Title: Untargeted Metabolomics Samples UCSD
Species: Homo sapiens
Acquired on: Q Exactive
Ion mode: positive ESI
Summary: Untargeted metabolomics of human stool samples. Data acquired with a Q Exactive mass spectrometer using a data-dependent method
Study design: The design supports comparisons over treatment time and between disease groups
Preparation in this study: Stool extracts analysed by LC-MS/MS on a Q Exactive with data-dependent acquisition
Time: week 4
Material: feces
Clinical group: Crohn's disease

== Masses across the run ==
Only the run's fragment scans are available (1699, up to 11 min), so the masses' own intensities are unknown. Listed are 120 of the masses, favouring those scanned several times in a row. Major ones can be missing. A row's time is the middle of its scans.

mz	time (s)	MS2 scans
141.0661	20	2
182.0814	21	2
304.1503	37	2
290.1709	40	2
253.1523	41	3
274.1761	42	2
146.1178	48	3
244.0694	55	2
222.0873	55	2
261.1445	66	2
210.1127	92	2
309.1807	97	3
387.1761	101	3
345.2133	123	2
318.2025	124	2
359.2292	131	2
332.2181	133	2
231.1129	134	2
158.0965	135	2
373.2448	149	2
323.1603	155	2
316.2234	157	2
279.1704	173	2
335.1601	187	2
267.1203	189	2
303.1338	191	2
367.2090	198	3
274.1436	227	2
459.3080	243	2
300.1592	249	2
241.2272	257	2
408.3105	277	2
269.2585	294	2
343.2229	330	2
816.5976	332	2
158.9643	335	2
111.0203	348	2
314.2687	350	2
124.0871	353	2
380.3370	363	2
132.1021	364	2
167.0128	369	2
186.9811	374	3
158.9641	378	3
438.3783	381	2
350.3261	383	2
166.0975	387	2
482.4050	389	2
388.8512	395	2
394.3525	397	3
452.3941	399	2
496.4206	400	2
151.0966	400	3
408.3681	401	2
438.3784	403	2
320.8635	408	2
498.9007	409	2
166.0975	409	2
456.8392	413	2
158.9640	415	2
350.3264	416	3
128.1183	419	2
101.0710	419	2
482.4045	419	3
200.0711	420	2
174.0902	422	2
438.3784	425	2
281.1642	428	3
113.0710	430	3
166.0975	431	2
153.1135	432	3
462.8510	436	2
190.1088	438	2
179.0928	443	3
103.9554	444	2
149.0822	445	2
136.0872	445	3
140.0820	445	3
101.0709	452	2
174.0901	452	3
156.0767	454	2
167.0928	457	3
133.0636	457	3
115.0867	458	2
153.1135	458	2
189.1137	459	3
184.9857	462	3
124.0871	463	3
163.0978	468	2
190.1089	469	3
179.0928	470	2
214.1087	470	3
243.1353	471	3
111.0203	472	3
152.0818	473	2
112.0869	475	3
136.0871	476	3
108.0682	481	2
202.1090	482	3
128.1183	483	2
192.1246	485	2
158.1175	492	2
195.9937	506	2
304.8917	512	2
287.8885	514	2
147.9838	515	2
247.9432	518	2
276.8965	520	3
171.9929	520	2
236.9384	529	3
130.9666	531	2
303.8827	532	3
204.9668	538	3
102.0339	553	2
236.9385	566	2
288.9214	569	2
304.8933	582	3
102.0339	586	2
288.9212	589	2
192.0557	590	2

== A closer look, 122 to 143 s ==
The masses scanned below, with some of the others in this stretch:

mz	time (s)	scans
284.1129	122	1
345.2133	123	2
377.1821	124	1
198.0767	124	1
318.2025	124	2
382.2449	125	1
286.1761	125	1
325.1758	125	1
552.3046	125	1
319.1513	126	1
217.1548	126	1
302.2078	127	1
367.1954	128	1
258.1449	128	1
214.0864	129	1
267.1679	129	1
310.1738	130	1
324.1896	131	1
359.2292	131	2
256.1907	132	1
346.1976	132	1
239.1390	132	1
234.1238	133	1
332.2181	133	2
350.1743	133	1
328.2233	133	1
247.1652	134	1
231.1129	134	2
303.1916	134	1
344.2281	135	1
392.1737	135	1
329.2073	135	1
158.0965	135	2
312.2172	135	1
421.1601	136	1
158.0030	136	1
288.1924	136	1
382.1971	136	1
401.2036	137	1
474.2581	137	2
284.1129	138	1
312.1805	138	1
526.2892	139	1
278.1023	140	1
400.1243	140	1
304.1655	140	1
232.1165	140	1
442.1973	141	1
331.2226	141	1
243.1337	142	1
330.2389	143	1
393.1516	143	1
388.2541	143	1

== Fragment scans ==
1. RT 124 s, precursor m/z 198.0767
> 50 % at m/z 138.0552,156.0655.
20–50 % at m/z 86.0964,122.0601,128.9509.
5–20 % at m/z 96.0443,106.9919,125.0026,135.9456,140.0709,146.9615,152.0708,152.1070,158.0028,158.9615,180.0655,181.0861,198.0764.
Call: C9H12NO4+; most likely C9H11NO4 as [M+H]+. No structure assigned. (p = 0.84).
Peak assignments:
- 96.0443: C5H6NO+
- 122.0601: C7H8NO+ (loss of C2H4O3)
- 138.0552: C7H8NO2+ (loss of C2H4O2)
- 140.0709: C7H10NO2+ (loss of C2H2O2)
- 152.0708: C8H10NO2+ (loss of CH2O2)
- 156.0655: C7H10NO3+ (loss of C2H2O)
- 180.0655: C9H10NO3+ (loss of H2O)
- 198.0764: precursor

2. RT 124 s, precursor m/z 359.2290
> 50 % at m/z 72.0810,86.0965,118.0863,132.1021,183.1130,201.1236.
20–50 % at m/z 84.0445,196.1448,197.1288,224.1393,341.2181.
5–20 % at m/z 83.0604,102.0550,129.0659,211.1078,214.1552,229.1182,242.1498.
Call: [M+H]+ of C16H30N4O5; a weak lead is Gln-Val-Leu, CC(C)CC(NC(=O)C(NC(=O)C(N)CCC(N)=O)C(C)C)C(=O)O or something close to it. (p = 0.51).
Peak assignments:
- 72.0810: C4H10N+
- 83.0604: C4H7N2+
- 84.0445: C4H6NO+
- 86.0965: C5H12N+
- 102.0550: C4H8NO2+
- 118.0863: C5H12NO2+
- 129.0659: C5H9N2O2+
- 132.1021: C6H14NO2+
- 183.1130: C9H15N2O2+
- 196.1448: C10H18N3O+
- 197.1288: C10H17N2O2+
- 201.1236: C9H17N2O3+
- 211.1078: C10H15N2O3+
- 214.1552: C10H20N3O2+
- 224.1393: C11H18N3O2+
- 229.1182: C10H17N2O4+
- 242.1498: C11H20N3O3+
- 341.2181: C16H29N4O4+ (loss of H2O)
Ranked candidates for C16H30N4O5 [M+H]+:
- 0.33 Gln-Val-Leu, CC(C)CC(NC(=O)C(NC(=O)C(N)CCC(N)=O)C(C)C)C(=O)O
- 0.12 Gln-Val-Ile, CCC(C)C(NC(=O)C(NC(=O)C(N)CCC(N)=O)C(C)C)C(=O)O
- 0.55 other

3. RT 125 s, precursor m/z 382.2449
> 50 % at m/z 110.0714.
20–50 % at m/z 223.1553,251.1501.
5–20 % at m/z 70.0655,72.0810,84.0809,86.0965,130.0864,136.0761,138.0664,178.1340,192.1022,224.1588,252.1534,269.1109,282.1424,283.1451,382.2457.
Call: [M+H]+ of C18H31N5O4; a weak lead is CCC(C)C(NC(=O)C(Cc1cnc[nH]1)NC(=O)C(N)CC(C)C)C(=O)O or something close to it. (p = 0.51). Likely class: Polypeptides.
Peak assignments:
- 70.0655: C4H8N+
- 72.0810: C4H10N+
- 84.0809: C5H10N+
- 86.0965: C5H12N+
- 110.0714: C5H8N3+
- 130.0864: C6H12NO2+
- 136.0761: C8H10NO+
- 138.0664: C6H8N3O+
- 178.1340: C10H16N3+
- 192.1022: C11H14NO2+
- 223.1553: C11H19N4O+
- 251.1501: C12H19N4O2+
- 382.2457: precursor

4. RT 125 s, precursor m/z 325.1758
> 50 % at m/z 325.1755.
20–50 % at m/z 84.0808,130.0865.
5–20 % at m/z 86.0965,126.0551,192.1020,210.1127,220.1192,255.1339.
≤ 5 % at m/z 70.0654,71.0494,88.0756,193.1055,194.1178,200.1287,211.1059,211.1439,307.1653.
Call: Ion formula probably C16H25N2O5+. (p = 0.87). Likely class: Carboxylic acids and derivatives.
Peak assignments:
- 70.0654: C4H8N+
- 71.0494: C4H7O+
- 84.0808: C5H10N+
- 86.0965: C5H12N+
- 88.0756: C4H10NO+
- 126.0551: C6H8NO2+
- 130.0865: C6H12NO2+
- 192.1020: C11H14NO2+
- 194.1178: C11H16NO2+
- 200.1287: C10H18NO3+
- 210.1127: C11H16NO3+
- 211.1439: C11H19N2O2+
- 255.1339: C12H19N2O4+ (loss of C4H6O)
- 307.1653: C16H23N2O4+ (loss of H2O)
- 325.1755: precursor

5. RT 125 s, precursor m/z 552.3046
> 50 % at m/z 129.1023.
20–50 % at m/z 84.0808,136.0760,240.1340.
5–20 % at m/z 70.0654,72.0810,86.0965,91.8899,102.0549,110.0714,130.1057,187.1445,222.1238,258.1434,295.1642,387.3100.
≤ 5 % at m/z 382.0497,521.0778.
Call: C26H42N5O8+; most likely C26H41N5O8 as [M+H]+. No structure assigned. (p = 0.95). Likely class: Polypeptides.
Peak assignments:
- 70.0654: C4H8N+
- 72.0810: C4H10N+
- 84.0808: C5H10N+
- 86.0965: C5H12N+
- 102.0549: C4H8NO2+
- 110.0714: C5H8N3+
- 129.1023: C6H13N2O+
- 136.0760: C8H10NO+
- 187.1445: C9H19N2O2+
- 222.1238: C11H16N3O2+
- 240.1340: C11H18N3O3+
Ranked candidates for C26H41N5O8 [M+H]+:
- 0.06 CCC(C)C(NC(=O)C(Cc1ccc(O)cc1)NC(=O)C(CCCCN)NC(=O)C(N)CCC(=O)O)C(=O)O (in silico)
- 0.05 CC(C)CC(NC(=O)C(Cc1ccc(O)cc1)NC(=O)C(CCCCN)NC(=O)C(N)CCC(=O)O)C(=O)O (in silico)
- 0.89 other

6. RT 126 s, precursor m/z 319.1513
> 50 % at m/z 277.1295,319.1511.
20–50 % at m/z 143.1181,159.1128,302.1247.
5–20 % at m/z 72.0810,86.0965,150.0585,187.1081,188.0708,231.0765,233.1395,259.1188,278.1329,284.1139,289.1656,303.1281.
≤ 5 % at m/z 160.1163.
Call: Ion formula probably C14H19N6O3+. A better scan would help confirm this. (p = 0.75).
Peak assignments:
- 72.0810: C4H10N+
- 86.0965: C5H12N+
- 143.1181: C7H15N2O+
- 159.1128: C7H15N2O2+
- 187.1081: C8H15N2O3+
- 188.0708: C11H10NO2+
- 231.0765: C12H11N2O3+ (loss of C2H8N4)
- 233.1395: C12H17N4O+ (loss of C2H2N2O2)
- 259.1188: C13H15N4O2+ (loss of CH4N2O)
- 277.1295: C13H17N4O3+ (loss of CH2N2)
- 284.1139: C14H14N5O2+ (loss of H2O + NH3)
- 302.1247: C14H16N5O3+ (loss of NH3)
- 319.1511: precursor

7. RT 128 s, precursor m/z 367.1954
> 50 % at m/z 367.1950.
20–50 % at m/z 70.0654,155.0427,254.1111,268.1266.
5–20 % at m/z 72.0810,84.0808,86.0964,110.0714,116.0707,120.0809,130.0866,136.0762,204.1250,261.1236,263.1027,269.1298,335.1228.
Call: C15H28N4NaO5+; most likely C15H28N4O5 as [M+Na]+. No structure assigned. (p = 0.94).
Peak assignments:
- 70.0654: C4H8N+
- 72.0810: C4H10N+
- 84.0808: C5H10N+
- 86.0964: C5H12N+
- 110.0714: C5H8N3+
- 116.0707: C5H10NO2+
- 120.0809: C8H10N+
- 130.0866: C6H12NO2+
- 136.0762: C8H10NO+
- 155.0427: C4H8N2NaO3+
- 204.1250: C12H16N2O+•
- 254.1111: C9H17N3NaO4+
- 261.1236: C14H17N2O3+
- 268.1266: C10H19N3NaO4+ (loss of C5H9NO)
- 367.1950: precursor

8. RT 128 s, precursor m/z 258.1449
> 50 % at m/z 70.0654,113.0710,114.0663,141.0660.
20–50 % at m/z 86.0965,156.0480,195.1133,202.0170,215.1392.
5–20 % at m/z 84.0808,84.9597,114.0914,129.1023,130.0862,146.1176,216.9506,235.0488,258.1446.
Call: Ion formula probably C11H20N3O4+. (p = 0.57). Likely class: Carboxylic acids and derivatives.
Peak assignments:
- 70.0654: C4H8N+
- 84.0808: C5H10N+
- 86.0965: C5H12N+
- 113.0710: C5H9N2O+
- 114.0663: C4H8N3O+
- 114.0914: C6H12NO+
- 129.1023: C6H13N2O+
- 130.0862: C6H12NO2+
- 141.0660: C6H9N2O2+
- 146.1176: C7H16NO2+
- 195.1133: C10H15N2O2+ (loss of CH5NO2)
- 215.1392: C10H19N2O3+ (loss of HNCO)
- 258.1446: precursor

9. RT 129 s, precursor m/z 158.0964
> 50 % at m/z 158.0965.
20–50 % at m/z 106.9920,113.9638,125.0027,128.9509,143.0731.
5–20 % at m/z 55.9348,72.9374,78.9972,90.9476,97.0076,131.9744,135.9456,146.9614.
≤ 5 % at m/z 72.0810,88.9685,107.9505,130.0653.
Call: Composition C11H12N+; not identified further. May be an in-source fragment. Some main peaks are unassigned, so the spectrum may be mixed.

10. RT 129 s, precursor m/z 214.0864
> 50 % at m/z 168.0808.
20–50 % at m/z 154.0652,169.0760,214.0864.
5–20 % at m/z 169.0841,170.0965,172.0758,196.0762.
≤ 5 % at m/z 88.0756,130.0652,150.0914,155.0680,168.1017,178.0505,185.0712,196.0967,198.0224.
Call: Composition C13H12NO2+; not identified further. (p = 1.00).
Peak assignments:
- 154.0652: C11H8N+ (loss of C2H4O2)
- 168.0808: C12H10N+ (loss of CH2O2)
- 170.0965: C12H12N+ (loss of CO2)
- 172.0758: C11H10NO+ (loss of C2H2O)
- 196.0762: C13H10NO+ (loss of H2O)
- 214.0864: precursor

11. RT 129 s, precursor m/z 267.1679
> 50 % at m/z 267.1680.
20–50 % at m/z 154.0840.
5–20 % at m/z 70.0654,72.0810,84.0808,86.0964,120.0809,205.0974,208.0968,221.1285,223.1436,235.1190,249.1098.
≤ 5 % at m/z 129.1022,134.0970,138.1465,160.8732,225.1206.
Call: [M+Na]+ of C12H24N2O3; a weak lead is Leucylleucine, CC(C)CC(N)C(=O)NC(CC(C)C)C(=O)O or something close to it. (p = 0.53). Likely class: Carboxylic acids and derivatives. A better scan would help confirm this.
Peak assignments:
- 70.0654: C4H8N+
- 72.0810: C4H10N+
- 84.0808: C5H10N+
- 86.0964: C5H12N+
- 120.0809: C8H10N+
- 129.1022: C6H13N2O+
- 134.0970: C9H12N+
- 154.0840: C6H13NNaO2+
- 225.1206: C9H18N2NaO3+ (loss of C3H6)
- 267.1680: precursor
Ranked candidates for C12H24N2O3 [M+Na]+:
- 0.23 Leucylleucine, CC(C)CC(N)C(=O)NC(CC(C)C)C(=O)O
- 0.14 Isoleucylisoleucine, CCC(C)C(N)C(=O)NC(C(=O)O)C(C)CC
- 0.11 H-Ile-Leu-OH, CCC(C)C(N)C(=O)NC(CC(C)C)C(=O)O
- 0.04 H-Leu-Ile-OH, CCC(C)C(NC(=O)C(N)CC(C)C)C(=O)O
- 0.48 other

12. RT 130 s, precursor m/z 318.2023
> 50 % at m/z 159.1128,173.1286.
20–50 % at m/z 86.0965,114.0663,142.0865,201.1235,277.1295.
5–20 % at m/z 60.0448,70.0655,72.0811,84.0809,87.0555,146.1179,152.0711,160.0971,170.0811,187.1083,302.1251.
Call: C14H28N3O5+; most likely C14H27N3O5 as [M+H]+. No structure assigned. (p = 0.92). Likely class: Carboxylic acids and derivatives. A better scan would help confirm this.
Peak assignments:
- 60.0448: C2H6NO+
- 70.0655: C4H8N+
- 72.0811: C4H10N+
- 84.0809: C5H10N+
- 86.0965: C5H12N+
- 87.0555: C3H7N2O+
- 114.0663: C4H8N3O+
- 142.0865: C7H12NO2+
- 146.1179: C7H16NO2+
- 152.0711: C8H10NO2+
- 159.1128: C7H15N2O2+
- 160.0971: C7H14NO3+
- 170.0811: C8H12NO3+
- 173.1286: C8H17N2O2+
- 187.1083: C8H15N2O3+
- 201.1235: C9H17N2O3+
Ranked candidates for C14H27N3O5 [M+H]+:
- 0.07 Ser-Val-Leu, CC(C)CC(NC(=O)C(NC(=O)C(N)CO)C(C)C)C(=O)O
- 0.05 Ser-Val-Ile, CCC(C)C(NC(=O)C(NC(=O)C(N)CO)C(C)C)C(=O)O
- 0.88 other

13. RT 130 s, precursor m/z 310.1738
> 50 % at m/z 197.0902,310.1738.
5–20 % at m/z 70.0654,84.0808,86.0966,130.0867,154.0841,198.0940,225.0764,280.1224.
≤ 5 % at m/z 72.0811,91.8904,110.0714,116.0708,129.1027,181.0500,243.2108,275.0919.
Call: C13H25N3NaO4+; most likely C13H25N3O4 as [M+Na]+. No structure assigned. A better scan would help confirm this. (p = 0.86).
Peak assignments:
- 70.0654: C4H8N+
- 72.0811: C4H10N+
- 84.0808: C5H10N+
- 86.0966: C5H12N+
- 110.0714: C5H8N3+
- 116.0708: C5H10NO2+
- 129.1027: C6H13N2O+
- 130.0867: C6H12NO2+
- 154.0841: C6H13NNaO2+
- 197.0902: C7H14N2NaO3+
- 310.1738: precursor

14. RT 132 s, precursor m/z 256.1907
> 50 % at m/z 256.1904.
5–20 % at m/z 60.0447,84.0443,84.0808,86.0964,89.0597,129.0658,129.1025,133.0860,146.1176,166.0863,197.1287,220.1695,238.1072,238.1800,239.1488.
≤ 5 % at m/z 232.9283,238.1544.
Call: Ion formula probably C14H26NO3+.

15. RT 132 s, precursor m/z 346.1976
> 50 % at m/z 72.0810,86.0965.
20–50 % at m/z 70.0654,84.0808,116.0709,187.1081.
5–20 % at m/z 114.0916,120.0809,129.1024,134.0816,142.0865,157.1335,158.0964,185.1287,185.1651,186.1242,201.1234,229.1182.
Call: Ion formula probably C15H28N3O6+. (p = 0.55).
Peak assignments:
- 70.0654: C4H8N+
- 72.0810: C4H10N+
- 84.0808: C5H10N+
- 86.0965: C5H12N+
- 114.0916: C6H12NO+
- 116.0709: C5H10NO2+
- 120.0809: C8H10N+
- 129.1024: C6H13N2O+
- 134.0816: C5H12NO3+
- 142.0865: C7H12NO2+
- 157.1335: C8H17N2O+
- 158.0964: C11H12N+
- 185.1287: C9H17N2O2+
- 185.1651: C10H21N2O+
- 186.1242: C8H16N3O2+
- 187.1081: C8H15N2O3+
- 201.1234: C9H17N2O3+
- 229.1182: C10H17N2O4+
Ranked candidates for C15H27N3O6 [M+H]+:
- 0.15 Leu-Asp-Val, CC(C)CC(N)C(=O)NC(CC(=O)O)C(=O)NC(C(=O)O)C(C)C
- 0.06 Val-Asp-Leu, CC(C)CC(NC(=O)C(CC(=O)O)NC(=O)C(N)C(C)C)C(=O)O
- 0.06 Leu-Val-Asp, CC(C)CC(N)C(=O)NC(C(=O)NC(CC(=O)O)C(=O)O)C(C)C
- 0.05 Val-Leu-Asp, CC(C)CC(NC(=O)C(N)C(C)C)C(=O)NC(CC(=O)O)C(=O)O
- 0.04 Asp-Leu-Val, CC(C)CC(NC(=O)C(N)CC(=O)O)C(=O)NC(C(=O)O)C(C)C
- 0.64 other

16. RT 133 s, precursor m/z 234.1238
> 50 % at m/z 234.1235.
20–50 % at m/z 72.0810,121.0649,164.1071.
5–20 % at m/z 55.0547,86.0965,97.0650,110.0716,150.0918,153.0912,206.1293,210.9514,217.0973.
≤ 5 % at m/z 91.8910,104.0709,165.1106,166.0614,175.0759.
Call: C12H16N3O2+; most likely C12H15N3O2 as [M+H]+. No structure assigned. (p = 0.82).
Peak assignments:
- 55.0547: C4H7+
- 72.0810: C4H10N+
- 86.0965: C5H12N+
- 97.0650: C6H9O+
- 104.0709: C4H10NO2+
- 110.0716: C5H8N3+
- 121.0649: C8H9O+
- 150.0918: C9H12NO+ (loss of C3H4N2O)
- 153.0912: C9H13O2+ (loss of C3H3N3)
- 164.1071: C10H14NO+ (loss of C2H2N2O)
- 166.0614: C7H8N3O2+ (loss of C5H8)
- 175.0759: C11H11O2+ (loss of CH5N3)
- 206.1293: C11H16N3O+ (loss of CO)
- 217.0973: C12H13N2O2+ (loss of NH3)
- 234.1235: precursor

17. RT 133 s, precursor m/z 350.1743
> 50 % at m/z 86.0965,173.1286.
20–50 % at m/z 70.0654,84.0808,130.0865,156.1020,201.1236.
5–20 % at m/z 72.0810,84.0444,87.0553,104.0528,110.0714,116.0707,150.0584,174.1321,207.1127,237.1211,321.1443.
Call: C14H28N3O5S+; most likely C14H27N3O5S as [M+H]+. No structure assigned. (p = 0.95). Likely class: Carboxylic acids and derivatives.
Peak assignments:
- 70.0654: C4H8N+
- 72.0810: C4H10N+
- 84.0444: C4H6NO+
- 84.0808: C5H10N+
- 86.0965: C5H12N+
- 87.0553: C3H7N2O+
- 104.0528: C4H10NS+
- 110.0714: C5H8N3+
- 116.0707: C5H10NO2+
- 130.0865: C6H12NO2+
- 150.0584: C5H12NO2S+
- 156.1020: C8H14NO2+
- 173.1286: C8H17N2O2+
- 201.1236: C9H17N2O3+
- 207.1127: C11H15N2O2+

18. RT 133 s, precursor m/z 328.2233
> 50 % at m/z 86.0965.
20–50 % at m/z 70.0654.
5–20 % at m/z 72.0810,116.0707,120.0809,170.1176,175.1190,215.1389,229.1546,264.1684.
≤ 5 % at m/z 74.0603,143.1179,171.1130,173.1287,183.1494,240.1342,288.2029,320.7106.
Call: C16H30N3O4+; most likely C16H29N3O4 as [M+H]+. No structure assigned. (p = 0.91).
Peak assignments:
- 70.0654: C4H8N+
- 72.0810: C4H10N+
- 86.0965: C5H12N+
- 116.0707: C5H10NO2+
- 120.0809: C8H10N+
- 170.1176: C9H16NO2+
- 171.1130: C8H15N2O2+
- 183.1494: C10H19N2O+
- 215.1389: C10H19N2O3+
- 229.1546: C11H21N2O3+ (loss of C5H9NO)

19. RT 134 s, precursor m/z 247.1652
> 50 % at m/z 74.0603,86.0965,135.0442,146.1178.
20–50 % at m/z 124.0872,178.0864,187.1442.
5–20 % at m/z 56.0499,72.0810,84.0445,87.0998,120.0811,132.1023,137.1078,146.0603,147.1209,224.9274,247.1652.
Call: C11H23N2O4+; most likely C11H22N2O4 as [M+H]+. No structure assigned. (p = 0.93). Likely class: Carboxylic acids and derivatives.
Peak assignments:
- 56.0499: C3H6N+
- 72.0810: C4H10N+
- 74.0603: C3H8NO+
- 84.0445: C4H6NO+
- 86.0965: C5H12N+
- 120.0811: C8H10N+
- 132.1023: C6H14NO2+
- 135.0442: C8H7O2+
- 137.1078: C8H13N2+
- 146.1178: C7H16NO2+
- 187.1442: C9H19N2O2+ (loss of C2H4O2)
- 247.1652: precursor
Ranked candidates for C11H22N2O4 [M+H]+:
- 0.10 COC(=O)C(CC(C)C)NC(=O)C(N)C(C)O (in silico)
- 0.03 CCC(C)C(NC(=O)C(N)C(C)O)C(=O)OC (in silico)
- 0.87 other

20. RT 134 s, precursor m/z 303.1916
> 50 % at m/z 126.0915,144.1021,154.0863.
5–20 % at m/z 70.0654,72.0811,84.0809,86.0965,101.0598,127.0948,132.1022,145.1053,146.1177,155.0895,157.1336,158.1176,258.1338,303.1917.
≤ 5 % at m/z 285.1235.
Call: Ion formula probably C14H27N2O5+. (p = 0.70).
Peak assignments:
- 70.0654: C4H8N+
- 72.0811: C4H10N+
- 84.0809: C5H10N+
- 86.0965: C5H12N+
- 101.0598: C5H9O2+
- 126.0915: C7H12NO+
- 132.1022: C6H14NO2+
- 144.1021: C7H14NO2+
- 146.1177: C7H16NO2+
- 154.0863: C8H12NO2+
- 157.1336: C8H17N2O+
- 158.1176: C8H16NO2+
- 258.1338: C12H20NO5+ (loss of C2H7N)
- 303.1917: precursor
Ranked candidates for C14H26N2O5 [M+H]+:
- 0.10 CC(=O)NCCCCC(C(=O)O)N(C)C(=O)OC(C)(C)C
- 0.90 other

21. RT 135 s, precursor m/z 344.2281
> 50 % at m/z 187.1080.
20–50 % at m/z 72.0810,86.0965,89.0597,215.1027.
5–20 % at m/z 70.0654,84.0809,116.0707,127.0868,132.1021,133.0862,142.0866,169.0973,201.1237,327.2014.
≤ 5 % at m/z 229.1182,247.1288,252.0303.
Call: Composition C14H34NO8+; not identified further. A better scan would help confirm this. Some main peaks are unassigned, so the spectrum may be mixed.

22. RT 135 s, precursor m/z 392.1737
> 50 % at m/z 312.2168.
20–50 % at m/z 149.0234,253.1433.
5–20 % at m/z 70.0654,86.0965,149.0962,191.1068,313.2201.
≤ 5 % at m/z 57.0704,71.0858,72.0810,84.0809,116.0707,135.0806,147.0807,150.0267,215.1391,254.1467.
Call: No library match. Ranked ion formulas (unconfirmed): C17H30NO7S+, score 0.74. If C17H30NO7S+: assigned product ions: 312.2168 C17H30NO4+, 253.1433 C14H21O4+, 191.1068 C12H15O2+, 149.0962 C10H13O+, 149.0234 C8H5O3+, 86.0965 C5H12N+, 70.0654 C4H8N+. Neutral losses: SO3 to 312.2168.

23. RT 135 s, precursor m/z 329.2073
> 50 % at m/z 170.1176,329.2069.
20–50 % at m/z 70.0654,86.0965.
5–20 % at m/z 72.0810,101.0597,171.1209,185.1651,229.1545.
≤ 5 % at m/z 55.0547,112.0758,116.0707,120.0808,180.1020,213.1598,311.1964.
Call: C16H29N2O5+; most likely C16H28N2O5 as [M+H]+. No structure assigned. (p = 0.89). Likely class: Carboxylic acids and derivatives.
Peak assignments:
- 70.0654: C4H8N+
- 72.0810: C4H10N+
- 86.0965: C5H12N+
- 101.0597: C5H9O2+
- 170.1176: C9H16NO2+
- 185.1651: C10H21N2O+
- 213.1598: C11H21N2O2+
- 229.1545: C11H21N2O3+
- 311.1964: C16H27N2O4+ (loss of H2O)
- 329.2069: precursor

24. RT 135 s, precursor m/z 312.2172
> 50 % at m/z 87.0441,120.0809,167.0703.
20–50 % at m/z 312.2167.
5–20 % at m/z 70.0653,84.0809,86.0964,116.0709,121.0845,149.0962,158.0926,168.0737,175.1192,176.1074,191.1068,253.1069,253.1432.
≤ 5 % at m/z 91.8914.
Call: Composition C17H30NO4+; not identified further. (p = 0.95).
Peak assignments:
- 70.0653: C4H8N+
- 84.0809: C5H10N+
- 86.0964: C5H12N+
- 87.0441: C4H7O2+
- 116.0709: C5H10NO2+
- 120.0809: C8H10N+
- 149.0962: C10H13O+
- 167.0703: C9H11O3+
- 253.1432: C14H21O4+ (loss of C3H9N)
- 312.2167: precursor

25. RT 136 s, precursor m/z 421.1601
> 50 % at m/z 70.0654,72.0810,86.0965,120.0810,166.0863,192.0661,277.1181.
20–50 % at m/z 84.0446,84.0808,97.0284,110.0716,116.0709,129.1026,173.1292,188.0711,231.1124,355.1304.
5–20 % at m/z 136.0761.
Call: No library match. Ranked ion formulas (unconfirmed): C20H25N2O8+, score 0.88. Top candidate: [M+H]+ of C20H24N2O8. If C20H25N2O8+: fragment formulas: 355.1304 C19H19N2O5+, 277.1181 C14H17N2O4+, 231.1124 C13H15N2O2+, 192.0661 C10H10NO3+, 188.0711 C11H10NO2+, 173.1292 C8H17N2O2+, 166.0863 C9H12NO2+, 136.0761 C8H10NO+, 129.1026 C6H13N2O+, 120.0810 C8H10N+, 116.0709 C5H10NO2+, 97.0284 C5H5O2+, 86.0965 C5H12N+, 84.0808 C5H10N+, 84.0446 C4H6NO+, 72.0810 C4H10N+, 70.0654 C4H8N+.

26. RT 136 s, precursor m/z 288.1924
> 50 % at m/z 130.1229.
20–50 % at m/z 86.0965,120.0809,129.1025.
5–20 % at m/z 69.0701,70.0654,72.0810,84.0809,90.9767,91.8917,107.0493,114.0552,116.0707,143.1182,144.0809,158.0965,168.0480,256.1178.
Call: Ion formula probably C13H26N3O4+. A better scan would help confirm this. (p = 0.73).
Peak assignments:
- 69.0701: C5H9+
- 70.0654: C4H8N+
- 72.0810: C4H10N+
- 84.0809: C5H10N+
- 86.0965: C5H12N+
- 107.0493: C7H7O+
- 114.0552: C5H8NO2+
- 116.0707: C5H10NO2+
- 120.0809: C8H10N+
- 129.1025: C6H13N2O+
- 130.1229: C7H16NO+
- 143.1182: C7H15N2O+
- 144.0809: C10H10N+
- 158.0965: C11H12N+

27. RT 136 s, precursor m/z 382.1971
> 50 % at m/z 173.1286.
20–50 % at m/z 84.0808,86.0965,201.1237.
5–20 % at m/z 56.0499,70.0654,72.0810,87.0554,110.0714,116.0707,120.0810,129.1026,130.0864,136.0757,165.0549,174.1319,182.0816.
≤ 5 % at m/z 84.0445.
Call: C18H28N3O6+; most likely C18H27N3O6 as [M+H]+. No structure assigned. (p = 0.98). Likely class: Polypeptides.
Peak assignments:
- 56.0499: C3H6N+
- 70.0654: C4H8N+
- 72.0810: C4H10N+
- 84.0445: C4H6NO+
- 84.0808: C5H10N+
- 86.0965: C5H12N+
- 87.0554: C3H7N2O+
- 110.0714: C5H8N3+
- 116.0707: C5H10NO2+
- 120.0810: C8H10N+
- 129.1026: C6H13N2O+
- 130.0864: C6H12NO2+
- 136.0757: C8H10NO+
- 165.0549: C9H9O3+
- 173.1286: C8H17N2O2+
- 182.0816: C9H12NO3+
- 201.1237: C9H17N2O3+

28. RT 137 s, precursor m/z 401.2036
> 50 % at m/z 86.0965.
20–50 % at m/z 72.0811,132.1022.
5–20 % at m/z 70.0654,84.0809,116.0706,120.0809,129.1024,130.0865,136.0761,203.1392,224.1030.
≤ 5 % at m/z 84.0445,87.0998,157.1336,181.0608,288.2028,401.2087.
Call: Ion formula probably C17H29N4O7+. (p = 0.67).
Peak assignments:
- 70.0654: C4H8N+
- 72.0811: C4H10N+
- 84.0809: C5H10N+
- 86.0965: C5H12N+
- 116.0706: C5H10NO2+
- 120.0809: C8H10N+
- 129.1024: C6H13N2O+
- 130.0865: C6H12NO2+
- 132.1022: C6H14NO2+
- 136.0761: C8H10NO+
- 203.1392: C9H19N2O3+
- 224.1030: C10H14N3O3+

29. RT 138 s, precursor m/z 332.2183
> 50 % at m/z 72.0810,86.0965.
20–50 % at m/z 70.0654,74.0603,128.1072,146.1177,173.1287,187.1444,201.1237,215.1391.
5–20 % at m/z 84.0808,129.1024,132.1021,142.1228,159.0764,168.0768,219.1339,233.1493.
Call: C15H30N3O5+; most likely C15H29N3O5 as [M+H]+. No structure assigned. (p = 0.99).
Peak assignments:
- 70.0654: C4H8N+
- 72.0810: C4H10N+
- 74.0603: C3H8NO+
- 84.0808: C5H10N+
- 86.0965: C5H12N+
- 128.1072: C7H14NO+
- 129.1024: C6H13N2O+
- 132.1021: C6H14NO2+
- 142.1228: C8H16NO+
- 146.1177: C7H16NO2+
- 159.0764: C6H11N2O3+
- 168.0768: C7H10N3O2+
- 173.1287: C8H17N2O2+
- 187.1444: C9H19N2O2+
- 201.1237: C9H17N2O3+
- 215.1391: C10H19N2O3+
- 219.1339: C9H19N2O4+
- 233.1493: C10H21N2O4+ (loss of C5H9NO)
Ranked candidates for C15H29N3O5 [M+H]+:
- 0.06 Ile-Thr-Val, CCC(C)C(N)C(=O)NC(C(=O)NC(C(=O)O)C(C)C)C(C)O
- 0.05 Thr-Val-Leu, CC(C)CC(NC(=O)C(NC(=O)C(N)C(C)O)C(C)C)C(=O)O
- 0.05 Leu-Thr-Val, CC(C)CC(N)C(=O)NC(C(=O)NC(C(=O)O)C(C)C)C(C)O
- 0.84 other

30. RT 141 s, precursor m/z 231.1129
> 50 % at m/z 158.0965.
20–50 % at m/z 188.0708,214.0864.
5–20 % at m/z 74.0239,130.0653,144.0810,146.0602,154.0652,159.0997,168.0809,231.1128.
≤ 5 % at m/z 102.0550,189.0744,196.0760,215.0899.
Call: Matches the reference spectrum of Tetrahydroharman-3-carboxylic acid. Formula C13H14N2O2, ion [M+H]+, structure CC1NC(C(=O)O)Cc2c1[nH]c1ccccc21. Compound class: Harmala alkaloids.
Peak assignments:
- 74.0239: C2H4NO2+
- 102.0550: C4H8NO2+
- 130.0653: C9H8N+ indolylmethyl (quinolinium)
- 144.0810: C10H10N+ (loss of C3H5NO2)
- 146.0602: C9H8NO+ (loss of C4H7NO)
- 154.0652: C11H8N+ (loss of C2H7NO2)
- 158.0965: C11H12N+ (loss of C2H3NO2)
- 168.0809: C12H10N+ (loss of CH5NO2)
- 188.0708: C11H10NO2+ (loss of C2H5N)
- 196.0760: C13H10NO+ (loss of H2O + NH3)
- 214.0864: C13H12NO2+ (loss of NH3)
- 231.1128: precursor

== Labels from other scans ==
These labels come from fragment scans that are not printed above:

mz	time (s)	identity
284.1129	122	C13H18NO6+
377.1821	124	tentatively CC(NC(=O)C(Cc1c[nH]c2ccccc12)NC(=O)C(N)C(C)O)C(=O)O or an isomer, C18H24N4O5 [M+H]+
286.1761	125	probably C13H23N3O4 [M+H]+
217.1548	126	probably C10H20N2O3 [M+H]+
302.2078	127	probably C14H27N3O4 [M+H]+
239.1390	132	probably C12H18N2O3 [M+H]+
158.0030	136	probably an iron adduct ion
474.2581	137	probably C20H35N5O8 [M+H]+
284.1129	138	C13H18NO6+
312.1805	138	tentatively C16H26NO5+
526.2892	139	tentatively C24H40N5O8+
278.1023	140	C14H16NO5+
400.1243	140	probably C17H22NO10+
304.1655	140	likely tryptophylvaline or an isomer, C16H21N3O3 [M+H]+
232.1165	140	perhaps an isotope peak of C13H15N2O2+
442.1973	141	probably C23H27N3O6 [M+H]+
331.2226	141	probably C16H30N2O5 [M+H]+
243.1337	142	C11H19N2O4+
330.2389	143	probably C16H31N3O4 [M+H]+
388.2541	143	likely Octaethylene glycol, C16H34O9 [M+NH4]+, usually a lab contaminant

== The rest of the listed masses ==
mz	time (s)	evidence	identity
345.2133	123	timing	probably [M+H]+ of the molecule that gives 367.1954 (C15H28N4O5)
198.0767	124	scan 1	probably C9H11NO4 [M+H]+
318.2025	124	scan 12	probably C14H27N3O5 [M+H]+
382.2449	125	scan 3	tentatively CCC(C)C(NC(=O)C(Cc1cnc[nH]1)NC(=O)C(N)CC(C)C)C(=O)O or an isomer, C18H31N5O4 [M+H]+
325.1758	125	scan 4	tentatively C16H25N2O5+
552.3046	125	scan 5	probably C26H41N5O8 [M+H]+
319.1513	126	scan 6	tentatively C14H19N6O3+
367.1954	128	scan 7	probably C15H28N4O5 [M+Na]+
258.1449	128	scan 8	tentatively C11H20N3O4+
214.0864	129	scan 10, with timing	probably [M+H-NH3]+ of the molecule that gives 231.1129 (putatively Tetrahydroharman-3-carboxylic acid)
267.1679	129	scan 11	tentatively Leucylleucine or an isomer, C12H24N2O3 [M+Na]+
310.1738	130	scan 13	probably C13H25N3O4 [M+Na]+
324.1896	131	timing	probably [M+Na]+ of the molecule that gives 302.2078 (C14H27N3O4)
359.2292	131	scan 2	tentatively Gln-Val-Leu or an isomer, C16H30N4O5 [M+H]+
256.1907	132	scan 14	tentatively C14H26NO3+
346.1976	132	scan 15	tentatively C15H28N3O6+
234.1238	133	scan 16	probably C12H15N3O2 [M+H]+
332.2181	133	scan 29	probably C15H29N3O5 [M+H]+
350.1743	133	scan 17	probably C14H27N3O5S [M+H]+
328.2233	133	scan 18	probably C16H29N3O4 [M+H]+
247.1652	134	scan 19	probably C11H22N2O4 [M+H]+
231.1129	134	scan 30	putatively Tetrahydroharman-3-carboxylic acid, C13H14N2O2 [M+H]+
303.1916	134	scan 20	tentatively C14H27N2O5+
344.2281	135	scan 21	probably C14H34NO8+ (the spectrum may be mixed)
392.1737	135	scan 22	unknown
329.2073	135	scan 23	probably C16H28N2O5 [M+H]+
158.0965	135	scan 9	probably C11H12N+ (the spectrum may be mixed)
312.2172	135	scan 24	C17H30NO4+
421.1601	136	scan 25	unknown
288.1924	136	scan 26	tentatively C13H26N3O4+
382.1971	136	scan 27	probably C18H27N3O6 [M+H]+
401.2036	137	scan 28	tentatively C17H29N4O7+
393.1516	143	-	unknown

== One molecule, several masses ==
- At 127 s, 2 masses probably come from one molecule, C14H27N3O4: 302.2078 [M+H]+ and 324.1896 [M+Na]+.
- At 128 s, 2 masses probably come from one molecule, C15H28N4O5: 367.1954 [M+Na]+ and 345.2133 [M+H]+.
- At 134 s, 2 masses probably come from one molecule, putatively Tetrahydroharman-3-carboxylic acid (C13H14N2O2): 231.1129 [M+H]+ and 214.0864 [M+H-NH3]+.